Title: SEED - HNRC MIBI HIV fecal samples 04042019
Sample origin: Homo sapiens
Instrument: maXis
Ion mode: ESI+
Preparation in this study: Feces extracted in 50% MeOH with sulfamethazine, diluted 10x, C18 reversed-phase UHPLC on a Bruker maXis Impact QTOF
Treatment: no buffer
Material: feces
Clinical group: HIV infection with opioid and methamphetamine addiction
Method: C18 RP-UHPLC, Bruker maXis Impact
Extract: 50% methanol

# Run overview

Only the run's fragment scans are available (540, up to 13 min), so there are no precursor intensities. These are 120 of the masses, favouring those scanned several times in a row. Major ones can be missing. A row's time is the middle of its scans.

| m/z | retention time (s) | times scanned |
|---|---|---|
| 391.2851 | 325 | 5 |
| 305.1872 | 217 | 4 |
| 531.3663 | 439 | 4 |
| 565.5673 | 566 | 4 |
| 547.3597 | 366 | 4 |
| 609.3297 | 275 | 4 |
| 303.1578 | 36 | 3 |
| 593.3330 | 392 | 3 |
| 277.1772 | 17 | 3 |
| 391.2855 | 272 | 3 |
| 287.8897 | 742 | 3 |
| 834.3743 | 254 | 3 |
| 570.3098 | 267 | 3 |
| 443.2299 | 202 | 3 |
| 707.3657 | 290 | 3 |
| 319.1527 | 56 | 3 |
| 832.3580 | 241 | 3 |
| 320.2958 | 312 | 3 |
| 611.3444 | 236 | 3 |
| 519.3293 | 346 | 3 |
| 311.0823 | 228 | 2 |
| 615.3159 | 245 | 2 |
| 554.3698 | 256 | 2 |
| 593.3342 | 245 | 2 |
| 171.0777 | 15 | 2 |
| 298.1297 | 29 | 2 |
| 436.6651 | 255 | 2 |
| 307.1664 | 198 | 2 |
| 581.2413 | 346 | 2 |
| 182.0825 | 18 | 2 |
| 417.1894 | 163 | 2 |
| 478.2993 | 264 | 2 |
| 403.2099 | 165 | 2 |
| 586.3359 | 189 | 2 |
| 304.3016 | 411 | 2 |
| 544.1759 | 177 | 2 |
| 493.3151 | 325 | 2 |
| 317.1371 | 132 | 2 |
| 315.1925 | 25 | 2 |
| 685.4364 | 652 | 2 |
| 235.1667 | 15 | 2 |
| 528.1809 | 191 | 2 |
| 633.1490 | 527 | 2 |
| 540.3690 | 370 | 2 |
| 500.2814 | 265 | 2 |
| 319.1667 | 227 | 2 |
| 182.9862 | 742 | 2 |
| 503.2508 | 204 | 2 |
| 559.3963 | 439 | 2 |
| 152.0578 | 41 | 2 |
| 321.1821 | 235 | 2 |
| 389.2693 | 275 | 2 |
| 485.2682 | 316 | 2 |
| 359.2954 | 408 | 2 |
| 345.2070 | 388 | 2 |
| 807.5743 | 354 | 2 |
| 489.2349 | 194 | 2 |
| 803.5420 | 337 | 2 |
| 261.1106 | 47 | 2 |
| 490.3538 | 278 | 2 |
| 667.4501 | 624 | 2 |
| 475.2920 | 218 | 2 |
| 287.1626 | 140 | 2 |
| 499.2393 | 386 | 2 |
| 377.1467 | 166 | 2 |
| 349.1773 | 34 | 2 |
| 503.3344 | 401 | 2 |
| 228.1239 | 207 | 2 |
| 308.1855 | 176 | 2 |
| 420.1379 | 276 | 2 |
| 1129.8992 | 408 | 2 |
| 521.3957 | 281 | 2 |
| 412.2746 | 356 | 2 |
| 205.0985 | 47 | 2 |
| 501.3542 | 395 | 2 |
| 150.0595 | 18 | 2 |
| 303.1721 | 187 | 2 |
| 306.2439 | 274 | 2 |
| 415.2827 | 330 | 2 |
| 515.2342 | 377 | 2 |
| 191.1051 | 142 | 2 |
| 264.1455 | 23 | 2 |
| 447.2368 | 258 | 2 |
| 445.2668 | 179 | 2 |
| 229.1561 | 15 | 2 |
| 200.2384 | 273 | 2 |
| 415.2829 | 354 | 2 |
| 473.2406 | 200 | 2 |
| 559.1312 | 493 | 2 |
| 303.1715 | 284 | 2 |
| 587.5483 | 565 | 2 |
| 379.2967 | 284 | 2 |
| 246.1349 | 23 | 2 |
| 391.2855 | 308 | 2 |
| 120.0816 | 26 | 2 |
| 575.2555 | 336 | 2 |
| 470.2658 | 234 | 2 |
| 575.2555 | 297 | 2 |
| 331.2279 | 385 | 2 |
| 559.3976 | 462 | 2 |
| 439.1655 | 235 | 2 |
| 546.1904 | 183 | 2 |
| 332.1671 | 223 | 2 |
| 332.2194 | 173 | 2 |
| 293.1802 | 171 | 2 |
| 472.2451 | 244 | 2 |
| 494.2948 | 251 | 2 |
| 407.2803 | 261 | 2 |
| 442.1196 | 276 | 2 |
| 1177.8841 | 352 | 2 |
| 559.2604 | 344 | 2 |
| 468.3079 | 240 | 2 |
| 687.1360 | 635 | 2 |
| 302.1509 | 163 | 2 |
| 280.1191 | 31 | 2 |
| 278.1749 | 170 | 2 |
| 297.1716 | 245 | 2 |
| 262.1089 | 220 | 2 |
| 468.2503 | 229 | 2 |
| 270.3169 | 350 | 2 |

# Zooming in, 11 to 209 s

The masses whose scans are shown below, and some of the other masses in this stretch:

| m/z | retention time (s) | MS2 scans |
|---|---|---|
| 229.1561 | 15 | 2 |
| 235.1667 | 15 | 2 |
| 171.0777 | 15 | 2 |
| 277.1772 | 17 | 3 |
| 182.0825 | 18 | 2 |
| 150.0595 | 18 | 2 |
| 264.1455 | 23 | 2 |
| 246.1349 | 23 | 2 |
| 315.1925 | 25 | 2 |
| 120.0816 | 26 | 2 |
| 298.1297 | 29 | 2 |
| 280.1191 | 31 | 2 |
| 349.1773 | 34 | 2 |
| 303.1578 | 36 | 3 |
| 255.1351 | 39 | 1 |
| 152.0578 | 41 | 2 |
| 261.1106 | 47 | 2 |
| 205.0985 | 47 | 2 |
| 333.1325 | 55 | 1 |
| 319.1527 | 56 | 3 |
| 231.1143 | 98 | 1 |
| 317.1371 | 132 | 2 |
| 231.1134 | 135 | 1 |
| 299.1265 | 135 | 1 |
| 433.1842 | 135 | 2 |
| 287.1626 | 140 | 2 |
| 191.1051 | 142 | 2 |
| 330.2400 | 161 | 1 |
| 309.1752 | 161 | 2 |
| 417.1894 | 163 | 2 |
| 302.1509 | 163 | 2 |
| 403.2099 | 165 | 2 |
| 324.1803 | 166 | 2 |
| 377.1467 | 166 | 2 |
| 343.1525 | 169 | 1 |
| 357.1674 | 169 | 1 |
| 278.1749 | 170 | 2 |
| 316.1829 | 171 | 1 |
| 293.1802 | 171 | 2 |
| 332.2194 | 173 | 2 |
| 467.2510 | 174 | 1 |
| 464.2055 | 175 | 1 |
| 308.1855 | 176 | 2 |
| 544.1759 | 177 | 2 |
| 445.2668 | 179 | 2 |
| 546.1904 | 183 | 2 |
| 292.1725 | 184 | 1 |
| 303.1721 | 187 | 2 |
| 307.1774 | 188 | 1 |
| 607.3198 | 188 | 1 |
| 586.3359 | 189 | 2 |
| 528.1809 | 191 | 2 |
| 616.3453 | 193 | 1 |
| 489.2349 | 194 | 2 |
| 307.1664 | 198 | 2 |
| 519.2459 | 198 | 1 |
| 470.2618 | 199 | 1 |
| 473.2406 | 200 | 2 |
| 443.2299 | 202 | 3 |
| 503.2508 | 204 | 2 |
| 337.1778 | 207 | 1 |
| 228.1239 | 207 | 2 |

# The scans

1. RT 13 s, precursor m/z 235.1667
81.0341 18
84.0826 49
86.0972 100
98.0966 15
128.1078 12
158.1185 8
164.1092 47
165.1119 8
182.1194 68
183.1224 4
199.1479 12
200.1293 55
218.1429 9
Ion C10H23N2O4+, likely [M+H]+ of C10H22N2O4; structure open. Confidence 0.93.
Peak formulas, by exact mass:
- m/z 81.0341 C5H5O+
- m/z 86.0972 C5H12N+
- m/z 98.0966 C6H12N+
- m/z 128.1078 C7H14NO+
- m/z 158.1185 C8H16NO2+ (loss of C2H7NO2)
- m/z 182.1194 C10H16NO2+ (loss of 2 H2O + NH3)
- m/z 200.1293 C10H18NO3+ (loss of H2O + NH3)
Ranked candidates for C10H22N2O4 [M+H]+:
- 1-(5-aminopentylamino)-3,4,5-trihydroxypentan-2-one, NCCCCCNCC(=O)C(O)C(O)CO, p=0.39
- NCCCCCNCC1OC(O)C(O)C1O (in silico), p=0.03
- not listed, p=0.58

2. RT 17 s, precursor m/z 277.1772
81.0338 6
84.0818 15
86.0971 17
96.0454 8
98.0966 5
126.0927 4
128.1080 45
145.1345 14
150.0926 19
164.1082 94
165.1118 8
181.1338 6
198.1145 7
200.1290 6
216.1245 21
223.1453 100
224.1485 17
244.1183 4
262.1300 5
Ion C12H25N2O5+, likely [M+H]+ of C12H24N2O5; structure open. Confidence 0.90.
Peak formulas, by exact mass:
- m/z 81.0338 C5H5O+
- m/z 84.0818 C5H10N+
- m/z 86.0971 C5H12N+
- m/z 96.0454 C5H6NO+
- m/z 98.0966 C6H12N+
- m/z 126.0927 C7H12NO+
- m/z 128.1080 C7H14NO+
- m/z 145.1345 C7H17N2O+
- m/z 150.0926 C9H12NO+
- m/z 164.1082 C10H14NO+
- m/z 181.1338 C10H17N2O+
- m/z 198.1145 C10H16NO3+
- m/z 200.1290 C10H18NO3+ (loss of C2H7NO2)
- m/z 216.1245 C10H18NO4+ (loss of C2H7NO)
- m/z 223.1453 C12H19N2O2+ (loss of 3 H2O)
Ranked candidates for C12H24N2O5 [M+H]+:
- CC(=O)NCCCCCNCC(=O)C(O)C(O)CO (in silico), p=0.14
- CC(=O)NCCCCCNCC1(O)OCC(O)C1O (in silico), p=0.04
- CC(=O)NCCCCCNCC1OC(O)C(O)C1O (in silico), p=0.03
- not listed, p=0.79

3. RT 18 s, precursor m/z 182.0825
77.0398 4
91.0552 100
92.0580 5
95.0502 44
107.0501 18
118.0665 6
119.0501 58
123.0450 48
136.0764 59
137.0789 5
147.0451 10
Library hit: Tyrosine; C9H11NO3; [M+H]+; NC(Cc1ccc(O)cc1)C(=O)O.
Peak formulas, by exact mass:
- m/z 77.0398 C6H5+ phenyl
- m/z 91.0552 C7H7+ benzyl/tropylium
- m/z 95.0502 C6H7O+ from *c1ccc(O)cc1
- m/z 107.0501 C7H7O+ hydroxybenzyl
- m/z 118.0665 C8H8N+ (loss of CH2O2 + H2O)
- m/z 119.0501 C8H7O+ (loss of CH5NO2)
- m/z 123.0450 C7H7O2+ (loss of C2H5NO)
- m/z 136.0764 C8H10NO+ tyrosine immonium
- m/z 147.0451 C9H7O2+ (loss of H2O + NH3)

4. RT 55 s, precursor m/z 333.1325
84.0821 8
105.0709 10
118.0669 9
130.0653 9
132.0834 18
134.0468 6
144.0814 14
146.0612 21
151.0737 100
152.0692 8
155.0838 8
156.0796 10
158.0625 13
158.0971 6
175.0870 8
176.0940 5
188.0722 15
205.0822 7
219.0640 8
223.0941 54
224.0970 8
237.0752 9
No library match. No formula scored well. Fragments with one fitting formula: 158.0971 C11H12N+, 144.0814 C10H10N+, 130.0653 C9H8N+, 118.0669 C8H8N+, 105.0709 C8H9+, 84.0821 C5H10N+.

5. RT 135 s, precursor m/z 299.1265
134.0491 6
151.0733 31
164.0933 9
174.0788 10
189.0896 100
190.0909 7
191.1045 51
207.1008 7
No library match. No formula scored well.

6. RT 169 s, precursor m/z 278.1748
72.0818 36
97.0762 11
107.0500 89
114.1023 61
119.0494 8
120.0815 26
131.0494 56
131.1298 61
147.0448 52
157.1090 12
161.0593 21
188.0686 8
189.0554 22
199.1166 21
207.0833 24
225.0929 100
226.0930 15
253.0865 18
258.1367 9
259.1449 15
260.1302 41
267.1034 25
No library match. No formula scored well. Fragments with one fitting formula: 157.1090 C6H13N4O+, 131.1298 C5H15N4+, 120.0815 C8H10N+, 114.1023 C5H12N3+, 97.0762 C5H9N2+, 72.0818 C4H10N+. Often a marker: 120.0815 (phenylalanine immonium); isomers are possible.

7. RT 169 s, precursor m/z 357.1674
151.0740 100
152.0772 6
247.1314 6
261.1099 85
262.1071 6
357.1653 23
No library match. No formula scored well.

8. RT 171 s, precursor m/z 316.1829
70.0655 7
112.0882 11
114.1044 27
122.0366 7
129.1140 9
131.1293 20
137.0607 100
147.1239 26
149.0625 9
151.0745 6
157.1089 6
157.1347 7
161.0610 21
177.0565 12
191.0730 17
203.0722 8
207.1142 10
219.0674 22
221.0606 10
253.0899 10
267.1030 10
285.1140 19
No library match. No formula scored well. Fragments with one fitting formula: 147.1239 C5H15N4O+, 70.0655 C4H8N+.

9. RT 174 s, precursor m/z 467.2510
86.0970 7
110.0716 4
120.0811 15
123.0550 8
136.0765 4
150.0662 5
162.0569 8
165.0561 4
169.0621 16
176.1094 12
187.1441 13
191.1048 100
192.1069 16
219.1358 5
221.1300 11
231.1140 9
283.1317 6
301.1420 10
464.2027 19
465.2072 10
Ion C22H35N4O7+, likely [M+H]+ of C22H34N4O7; structure open. A better scan would help confirm this. Confidence 0.89.
Peak formulas, by exact mass:
- m/z 86.0970 C5H12N+
- m/z 110.0716 C5H8N3+
- m/z 120.0811 C8H10N+
- m/z 123.0550 C6H7N2O+
- m/z 136.0765 C8H10NO+
- m/z 150.0662 C7H8N3O+
- m/z 162.0569 C9H8NO2+
- m/z 165.0561 C9H9O3+
- m/z 169.0621 C7H9N2O3+
- m/z 187.1441 C9H19N2O2+
- m/z 191.1048 C7H15N2O4+
- m/z 219.1358 C9H19N2O4+
- m/z 221.1300 C12H17N2O2+
- m/z 231.1140 C13H15N2O2+
- m/z 283.1317 C13H19N2O5+
- m/z 301.1420 C13H21N2O6+
Ranked candidates for C22H34N4O7 [M+H]+:
- CC(C)CC(NC(=O)C(NC(=O)C(N)Cc1ccccc1)C(C)O)C(=O)NC(CO)C(=O)O (in silico), p=0.13
- CCC(C)C(NC(=O)C(NC(=O)C(N)Cc1ccccc1)C(C)O)C(=O)NC(CO)C(=O)O (in silico), p=0.05
- not listed, p=0.82

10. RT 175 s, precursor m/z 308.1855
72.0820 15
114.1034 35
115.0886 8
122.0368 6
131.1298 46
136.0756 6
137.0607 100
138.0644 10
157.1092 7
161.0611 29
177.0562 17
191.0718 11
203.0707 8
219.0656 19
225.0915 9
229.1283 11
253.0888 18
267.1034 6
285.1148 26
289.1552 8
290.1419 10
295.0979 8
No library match. No formula scored well. Fragments with one fitting formula: 131.1298 C5H15N4+, 72.0820 C4H10N+.

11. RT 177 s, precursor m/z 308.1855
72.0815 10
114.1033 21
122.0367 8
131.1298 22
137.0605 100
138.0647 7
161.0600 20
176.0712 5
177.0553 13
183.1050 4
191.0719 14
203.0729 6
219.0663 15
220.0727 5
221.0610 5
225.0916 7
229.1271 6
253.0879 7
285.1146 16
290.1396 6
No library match. Tentative formulas, best first: C17H26NO4+, score 0.38. Fragments with one fitting formula: 131.1298 C5H15N4+, 72.0815 C4H10N+.

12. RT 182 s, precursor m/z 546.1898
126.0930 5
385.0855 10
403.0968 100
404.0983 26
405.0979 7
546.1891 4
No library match. Tentative formulas, best first: C27H33NO9P+, score 0.10. Fragments with one fitting formula: 126.0930 C7H12NO+.

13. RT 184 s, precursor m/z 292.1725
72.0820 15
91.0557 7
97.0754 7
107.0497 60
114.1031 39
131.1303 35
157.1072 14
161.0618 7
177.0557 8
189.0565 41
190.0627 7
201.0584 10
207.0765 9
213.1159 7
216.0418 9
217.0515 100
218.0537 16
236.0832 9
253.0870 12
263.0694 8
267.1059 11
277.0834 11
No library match. No formula scored well. Fragments with one fitting formula: 131.1303 C5H15N4+, 91.0557 C7H7+, 72.0820 C4H10N+.

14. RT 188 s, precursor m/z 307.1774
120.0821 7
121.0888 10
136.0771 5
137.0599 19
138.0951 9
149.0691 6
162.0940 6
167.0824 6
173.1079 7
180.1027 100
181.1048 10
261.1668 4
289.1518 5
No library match. Tentative formulas, best first: C15H23N4O3+, score 0.19. Fragments with one fitting formula: 173.1079 C11H13N2+, 120.0821 C8H10N+.

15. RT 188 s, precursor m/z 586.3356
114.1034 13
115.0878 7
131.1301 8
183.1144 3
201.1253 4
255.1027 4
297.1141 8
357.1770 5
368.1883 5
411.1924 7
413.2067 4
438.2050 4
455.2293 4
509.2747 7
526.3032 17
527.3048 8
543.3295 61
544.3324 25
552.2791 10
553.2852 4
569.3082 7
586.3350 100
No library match. No formula scored well. Losses from the precursor: HNCO to 543.3295. Fragments with one fitting formula: 131.1301 C5H15N4+, 115.0878 C5H11N2O+.

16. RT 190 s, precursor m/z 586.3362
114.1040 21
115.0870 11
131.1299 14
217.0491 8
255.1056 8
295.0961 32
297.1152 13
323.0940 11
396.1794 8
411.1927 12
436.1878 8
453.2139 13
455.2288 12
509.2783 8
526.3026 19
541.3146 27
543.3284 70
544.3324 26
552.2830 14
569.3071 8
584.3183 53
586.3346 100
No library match. No formula scored well. Losses from the precursor: CH3NO to 541.3146. Fragments with one fitting formula: 131.1299 C5H15N4+, 115.0870 C5H11N2O+.

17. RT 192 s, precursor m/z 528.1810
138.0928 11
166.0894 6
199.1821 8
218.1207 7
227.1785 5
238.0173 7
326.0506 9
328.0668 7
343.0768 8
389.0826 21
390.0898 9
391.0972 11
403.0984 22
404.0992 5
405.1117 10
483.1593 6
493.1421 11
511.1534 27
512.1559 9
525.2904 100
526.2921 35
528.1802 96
Best ion formula, uncertain: C29H27ClN5O3+. A better scan would help confirm this.

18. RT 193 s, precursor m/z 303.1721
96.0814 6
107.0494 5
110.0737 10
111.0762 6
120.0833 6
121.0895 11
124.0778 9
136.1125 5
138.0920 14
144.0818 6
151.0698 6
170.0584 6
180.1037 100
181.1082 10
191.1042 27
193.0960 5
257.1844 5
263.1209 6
Best ion formula, uncertain: C17H23N2O3+. A better scan would help confirm this. Confidence 0.56.
Peak formulas, by exact mass:
- m/z 96.0814 C6H10N+
- m/z 107.0494 C7H7O+
- m/z 121.0895 C8H11N+•
- m/z 136.1125 C9H14N+
- m/z 138.0920 C8H12NO+
- m/z 144.0818 C10H10N+
- m/z 180.1037 C10H14NO2+

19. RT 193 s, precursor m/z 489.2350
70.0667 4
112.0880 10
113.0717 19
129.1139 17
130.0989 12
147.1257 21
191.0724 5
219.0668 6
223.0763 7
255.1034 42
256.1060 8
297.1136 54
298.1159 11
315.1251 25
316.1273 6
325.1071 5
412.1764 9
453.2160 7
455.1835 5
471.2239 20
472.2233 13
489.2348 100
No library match. Tentative formulas, best first: C24H33N4O7+, score 0.26. Losses from the precursor: H2O to 471.2239, 2 H2O to 453.2160. Fragments with one fitting formula: 147.1257 C5H15N4O+, 129.1139 C5H13N4+, 113.0717 C5H9N2O+.

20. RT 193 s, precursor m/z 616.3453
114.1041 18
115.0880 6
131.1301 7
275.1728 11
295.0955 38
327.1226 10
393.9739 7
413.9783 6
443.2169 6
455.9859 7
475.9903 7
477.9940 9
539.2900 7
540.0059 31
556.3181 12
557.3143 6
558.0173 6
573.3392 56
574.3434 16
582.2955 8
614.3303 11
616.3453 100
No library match. No formula scored well. Losses from the precursor: HNCO to 573.3392. Fragments with one fitting formula: 131.1301 C5H15N4+, 115.0880 C5H11N2O+.

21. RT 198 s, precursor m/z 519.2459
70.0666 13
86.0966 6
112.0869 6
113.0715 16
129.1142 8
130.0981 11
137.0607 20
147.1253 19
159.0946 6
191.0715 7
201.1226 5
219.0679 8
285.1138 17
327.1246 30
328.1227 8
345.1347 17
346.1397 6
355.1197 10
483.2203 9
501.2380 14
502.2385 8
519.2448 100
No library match. No formula scored well. Losses from the precursor: H2O to 501.2380. Fragments with one fitting formula: 147.1253 C5H15N4O+, 113.0715 C5H9N2O+, 112.0869 C5H10N3+, 86.0966 C5H12N+, 70.0666 C4H8N+. Often a marker: 86.0966 (leucine or isoleucine immonium), 70.0666 (proline immonium); isomers are possible.

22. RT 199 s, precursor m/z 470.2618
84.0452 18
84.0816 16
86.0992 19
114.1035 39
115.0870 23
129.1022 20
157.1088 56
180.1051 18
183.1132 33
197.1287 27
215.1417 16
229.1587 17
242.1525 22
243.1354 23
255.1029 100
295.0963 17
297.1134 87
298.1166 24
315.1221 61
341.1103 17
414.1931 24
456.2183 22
Ion C21H36N5O7+, likely [M+H]+ of C21H35N5O7; structure open. A better scan would help confirm this. Confidence 0.79.
Peak formulas, by exact mass:
- m/z 84.0452 C4H6NO+
- m/z 84.0816 C5H10N+
- m/z 114.1035 C5H12N3+
- m/z 115.0870 C5H11N2O+
- m/z 129.1022 C6H13N2O+
- m/z 157.1088 C6H13N4O+
- m/z 183.1132 C9H15N2O2+
- m/z 197.1287 C10H17N2O2+
- m/z 215.1417 C10H19N2O3+
- m/z 242.1525 C11H20N3O3+
- m/z 243.1354 C11H19N2O4+
- m/z 255.1029 C16H15O3+
- m/z 297.1134 C18H17O4+
- m/z 315.1221 C13H19N2O7+
- m/z 341.1103 C13H17N4O7+
Ranked candidates for C21H35N5O7 [M+H]+:
- CC(C)CC(NC(=O)C(CCC(N)=O)NC(=O)C(NC(=O)C1CCC(=O)N1)C(C)C)C(=O)O (in silico), p=0.06
- CCC(C)C(NC(=O)C(CCC(N)=O)NC(=O)C(NC(=O)C1CCC(=O)N1)C(C)C)C(=O)O (in silico), p=0.06
- not listed, p=0.88

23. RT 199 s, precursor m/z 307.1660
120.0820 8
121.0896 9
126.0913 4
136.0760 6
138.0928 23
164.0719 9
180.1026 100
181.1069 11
Ion formula C16H23N2O4+; adduct and structure open. A better scan would help confirm this. Confidence 0.97.
Peak formulas, by exact mass:
- m/z 120.0820 C8H10N+
- m/z 126.0913 C7H12NO+
- m/z 136.0760 C8H10NO+
- m/z 138.0928 C8H12NO+
- m/z 164.0719 C9H10NO2+
- m/z 180.1026 C10H14NO2+

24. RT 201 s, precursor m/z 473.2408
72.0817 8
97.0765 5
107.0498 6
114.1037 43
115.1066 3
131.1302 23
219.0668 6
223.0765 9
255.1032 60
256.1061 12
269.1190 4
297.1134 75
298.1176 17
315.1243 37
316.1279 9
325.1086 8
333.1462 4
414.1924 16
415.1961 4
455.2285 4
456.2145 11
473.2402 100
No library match. Tentative formulas, best first: C24H33N4O6+, score 0.76. Top candidate: [M+H]+ of C24H32N4O6. If C24H33N4O6+: peaks explained: 456.2145 C24H30N3O6+, 414.1924 C23H28NO6+, 333.1462 C17H21N2O5+, 325.1086 C19H17O5+, 315.1243 C18H19O5+, 297.1134 C18H17O4+, 269.1190 C17H17O3+, 255.1032 C16H15O3+, 223.0765 C15H11O2+, 131.1302 C5H15N4+, 114.1037 C5H12N3+, 107.0498 C7H7O+, 97.0765 C5H9N2+, 72.0817 C4H10N+. Losses from the precursor: NH3 to 456.2145.

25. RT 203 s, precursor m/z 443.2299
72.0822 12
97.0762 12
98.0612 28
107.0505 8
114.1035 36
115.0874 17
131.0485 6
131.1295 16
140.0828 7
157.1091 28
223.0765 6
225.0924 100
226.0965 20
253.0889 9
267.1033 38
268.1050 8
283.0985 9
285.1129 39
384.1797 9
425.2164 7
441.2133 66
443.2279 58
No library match. Tentative formulas, best first: C23H31N4O5+, score 0.55. Top candidate: [M+H]+ of C23H30N4O5. If C23H31N4O5+: assigned ions: 285.1129 C17H17O4+, 283.0985 C17H15O4+, 267.1033 C17H15O3+, 253.0889 C16H13O3+, 225.0924 C15H13O2+, 223.0765 C15H11O2+, 157.1091 C6H13N4O+, 140.0828 C6H10N3O+, 131.1295 C5H15N4+, 115.0874 C5H11N2O+, 114.1035 C5H12N3+, 107.0505 C7H7O+, 98.0612 C5H8NO+, 97.0762 C5H9N2+, 72.0822 C4H10N+.

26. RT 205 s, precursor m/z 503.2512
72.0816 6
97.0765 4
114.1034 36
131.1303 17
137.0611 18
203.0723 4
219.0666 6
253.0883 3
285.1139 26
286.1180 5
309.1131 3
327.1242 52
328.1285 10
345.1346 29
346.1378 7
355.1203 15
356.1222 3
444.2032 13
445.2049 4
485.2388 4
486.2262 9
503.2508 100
Ion C25H35N4O7+, likely [M+H]+ of C25H34N4O7; structure open. Confidence 0.74.
Peak formulas, by exact mass:
- m/z 72.0816 C4H10N+
- m/z 97.0765 C5H9N2+
- m/z 114.1034 C5H12N3+
- m/z 131.1303 C5H15N4+
- m/z 137.0611 C8H9O2+
- m/z 203.0723 C12H11O3+
- m/z 253.0883 C16H13O3+
- m/z 285.1139 C17H17O4+
- m/z 309.1131 C19H17O4+
- m/z 327.1242 C19H19O5+
- m/z 345.1346 C19H21O6+
- m/z 355.1203 C20H19O6+
- m/z 444.2032 C24H30NO7+ (loss of CH5N3)
- m/z 486.2262 C25H32N3O7+ (loss of NH3)
- m/z 503.2508 C25H35N4O7+ (precursor)

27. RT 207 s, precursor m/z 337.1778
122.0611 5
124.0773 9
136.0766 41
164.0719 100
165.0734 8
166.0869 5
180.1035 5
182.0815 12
Best ion formula, uncertain: C17H25N2O5+. Confidence 0.54.
Peak formulas, by exact mass:
- m/z 122.0611 C7H8NO+
- m/z 124.0773 C7H10NO+
- m/z 136.0766 C8H10NO+
- m/z 164.0719 C9H10NO2+
- m/z 166.0869 C9H12NO2+
- m/z 180.1035 C10H14NO2+
- m/z 182.0815 C9H12NO3+

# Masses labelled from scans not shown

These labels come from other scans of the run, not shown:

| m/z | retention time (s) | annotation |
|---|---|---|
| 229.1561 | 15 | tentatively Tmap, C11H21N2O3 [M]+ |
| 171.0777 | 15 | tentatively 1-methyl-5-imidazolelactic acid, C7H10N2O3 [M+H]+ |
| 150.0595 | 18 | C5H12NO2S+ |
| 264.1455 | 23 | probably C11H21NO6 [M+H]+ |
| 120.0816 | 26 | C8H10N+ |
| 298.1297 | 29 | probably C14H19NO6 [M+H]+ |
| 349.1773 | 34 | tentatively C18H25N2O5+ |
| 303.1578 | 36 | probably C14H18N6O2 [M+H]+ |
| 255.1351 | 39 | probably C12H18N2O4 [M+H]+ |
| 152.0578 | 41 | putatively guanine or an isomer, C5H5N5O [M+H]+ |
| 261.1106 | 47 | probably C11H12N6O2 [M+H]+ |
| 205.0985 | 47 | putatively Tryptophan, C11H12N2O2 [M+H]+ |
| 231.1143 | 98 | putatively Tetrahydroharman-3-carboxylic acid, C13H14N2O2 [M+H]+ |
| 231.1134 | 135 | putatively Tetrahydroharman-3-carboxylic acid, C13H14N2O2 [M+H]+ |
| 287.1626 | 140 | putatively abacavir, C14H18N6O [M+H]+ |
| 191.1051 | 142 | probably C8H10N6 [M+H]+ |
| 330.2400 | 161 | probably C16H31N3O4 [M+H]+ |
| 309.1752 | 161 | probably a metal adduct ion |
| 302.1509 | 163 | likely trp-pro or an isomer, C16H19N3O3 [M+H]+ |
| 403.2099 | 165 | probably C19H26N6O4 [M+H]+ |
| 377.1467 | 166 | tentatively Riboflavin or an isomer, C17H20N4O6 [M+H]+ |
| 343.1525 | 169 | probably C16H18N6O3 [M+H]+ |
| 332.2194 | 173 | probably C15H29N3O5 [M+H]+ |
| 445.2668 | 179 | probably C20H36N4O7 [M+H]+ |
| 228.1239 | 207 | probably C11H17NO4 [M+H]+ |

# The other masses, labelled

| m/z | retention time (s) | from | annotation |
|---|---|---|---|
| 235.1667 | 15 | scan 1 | probably C10H22N2O4 [M+H]+ |
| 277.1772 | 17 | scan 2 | probably C12H24N2O5 [M+H]+ |
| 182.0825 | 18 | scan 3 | putatively Tyrosine, C9H11NO3 [M+H]+ |
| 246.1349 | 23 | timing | probably [M+H-H2O]+ of the molecule that gives 264.1455 (C11H21NO6) |
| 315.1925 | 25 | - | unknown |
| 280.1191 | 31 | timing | probably [M+H-H2O]+ of the molecule that gives 298.1297 (C14H19NO6) |
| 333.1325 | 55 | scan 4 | unknown |
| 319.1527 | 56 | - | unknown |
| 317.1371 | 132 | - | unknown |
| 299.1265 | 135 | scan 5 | unknown |
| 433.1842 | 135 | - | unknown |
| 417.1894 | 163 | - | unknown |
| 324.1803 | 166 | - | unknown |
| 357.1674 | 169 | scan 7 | unknown |
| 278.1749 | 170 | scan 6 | unknown |
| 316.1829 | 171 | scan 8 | unknown |
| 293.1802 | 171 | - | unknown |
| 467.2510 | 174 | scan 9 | probably C22H34N4O7 [M+H]+ |
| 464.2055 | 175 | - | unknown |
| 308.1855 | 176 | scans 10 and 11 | unknown |
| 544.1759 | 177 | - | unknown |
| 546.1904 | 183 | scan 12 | unknown |
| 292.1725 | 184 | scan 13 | unknown |
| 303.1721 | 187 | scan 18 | tentatively C17H23N2O3+ |
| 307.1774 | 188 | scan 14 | unknown |
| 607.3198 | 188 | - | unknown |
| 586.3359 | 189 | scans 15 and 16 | unknown |
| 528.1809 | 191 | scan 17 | tentatively C29H27ClN5O3+ |
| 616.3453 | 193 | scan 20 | unknown |
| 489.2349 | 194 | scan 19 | unknown |
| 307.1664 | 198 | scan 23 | probably C16H23N2O4+ |
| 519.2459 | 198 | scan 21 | unknown |
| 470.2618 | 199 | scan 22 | probably C21H35N5O7 [M+H]+ |
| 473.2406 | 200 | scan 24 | unknown |
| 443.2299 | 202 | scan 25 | unknown |
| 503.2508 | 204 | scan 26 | probably C25H34N4O7 [M+H]+ |
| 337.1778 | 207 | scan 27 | tentatively C17H25N2O5+ |

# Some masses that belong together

- At 23 s, 2 masses probably come from one molecule, C11H21NO6: 264.1455 [M+H]+ and 246.1349 [M+H-H2O]+.
- At 29 s, 2 masses probably come from one molecule, C14H19NO6: 298.1297 [M+H]+ and 280.1191 [M+H-H2O]+.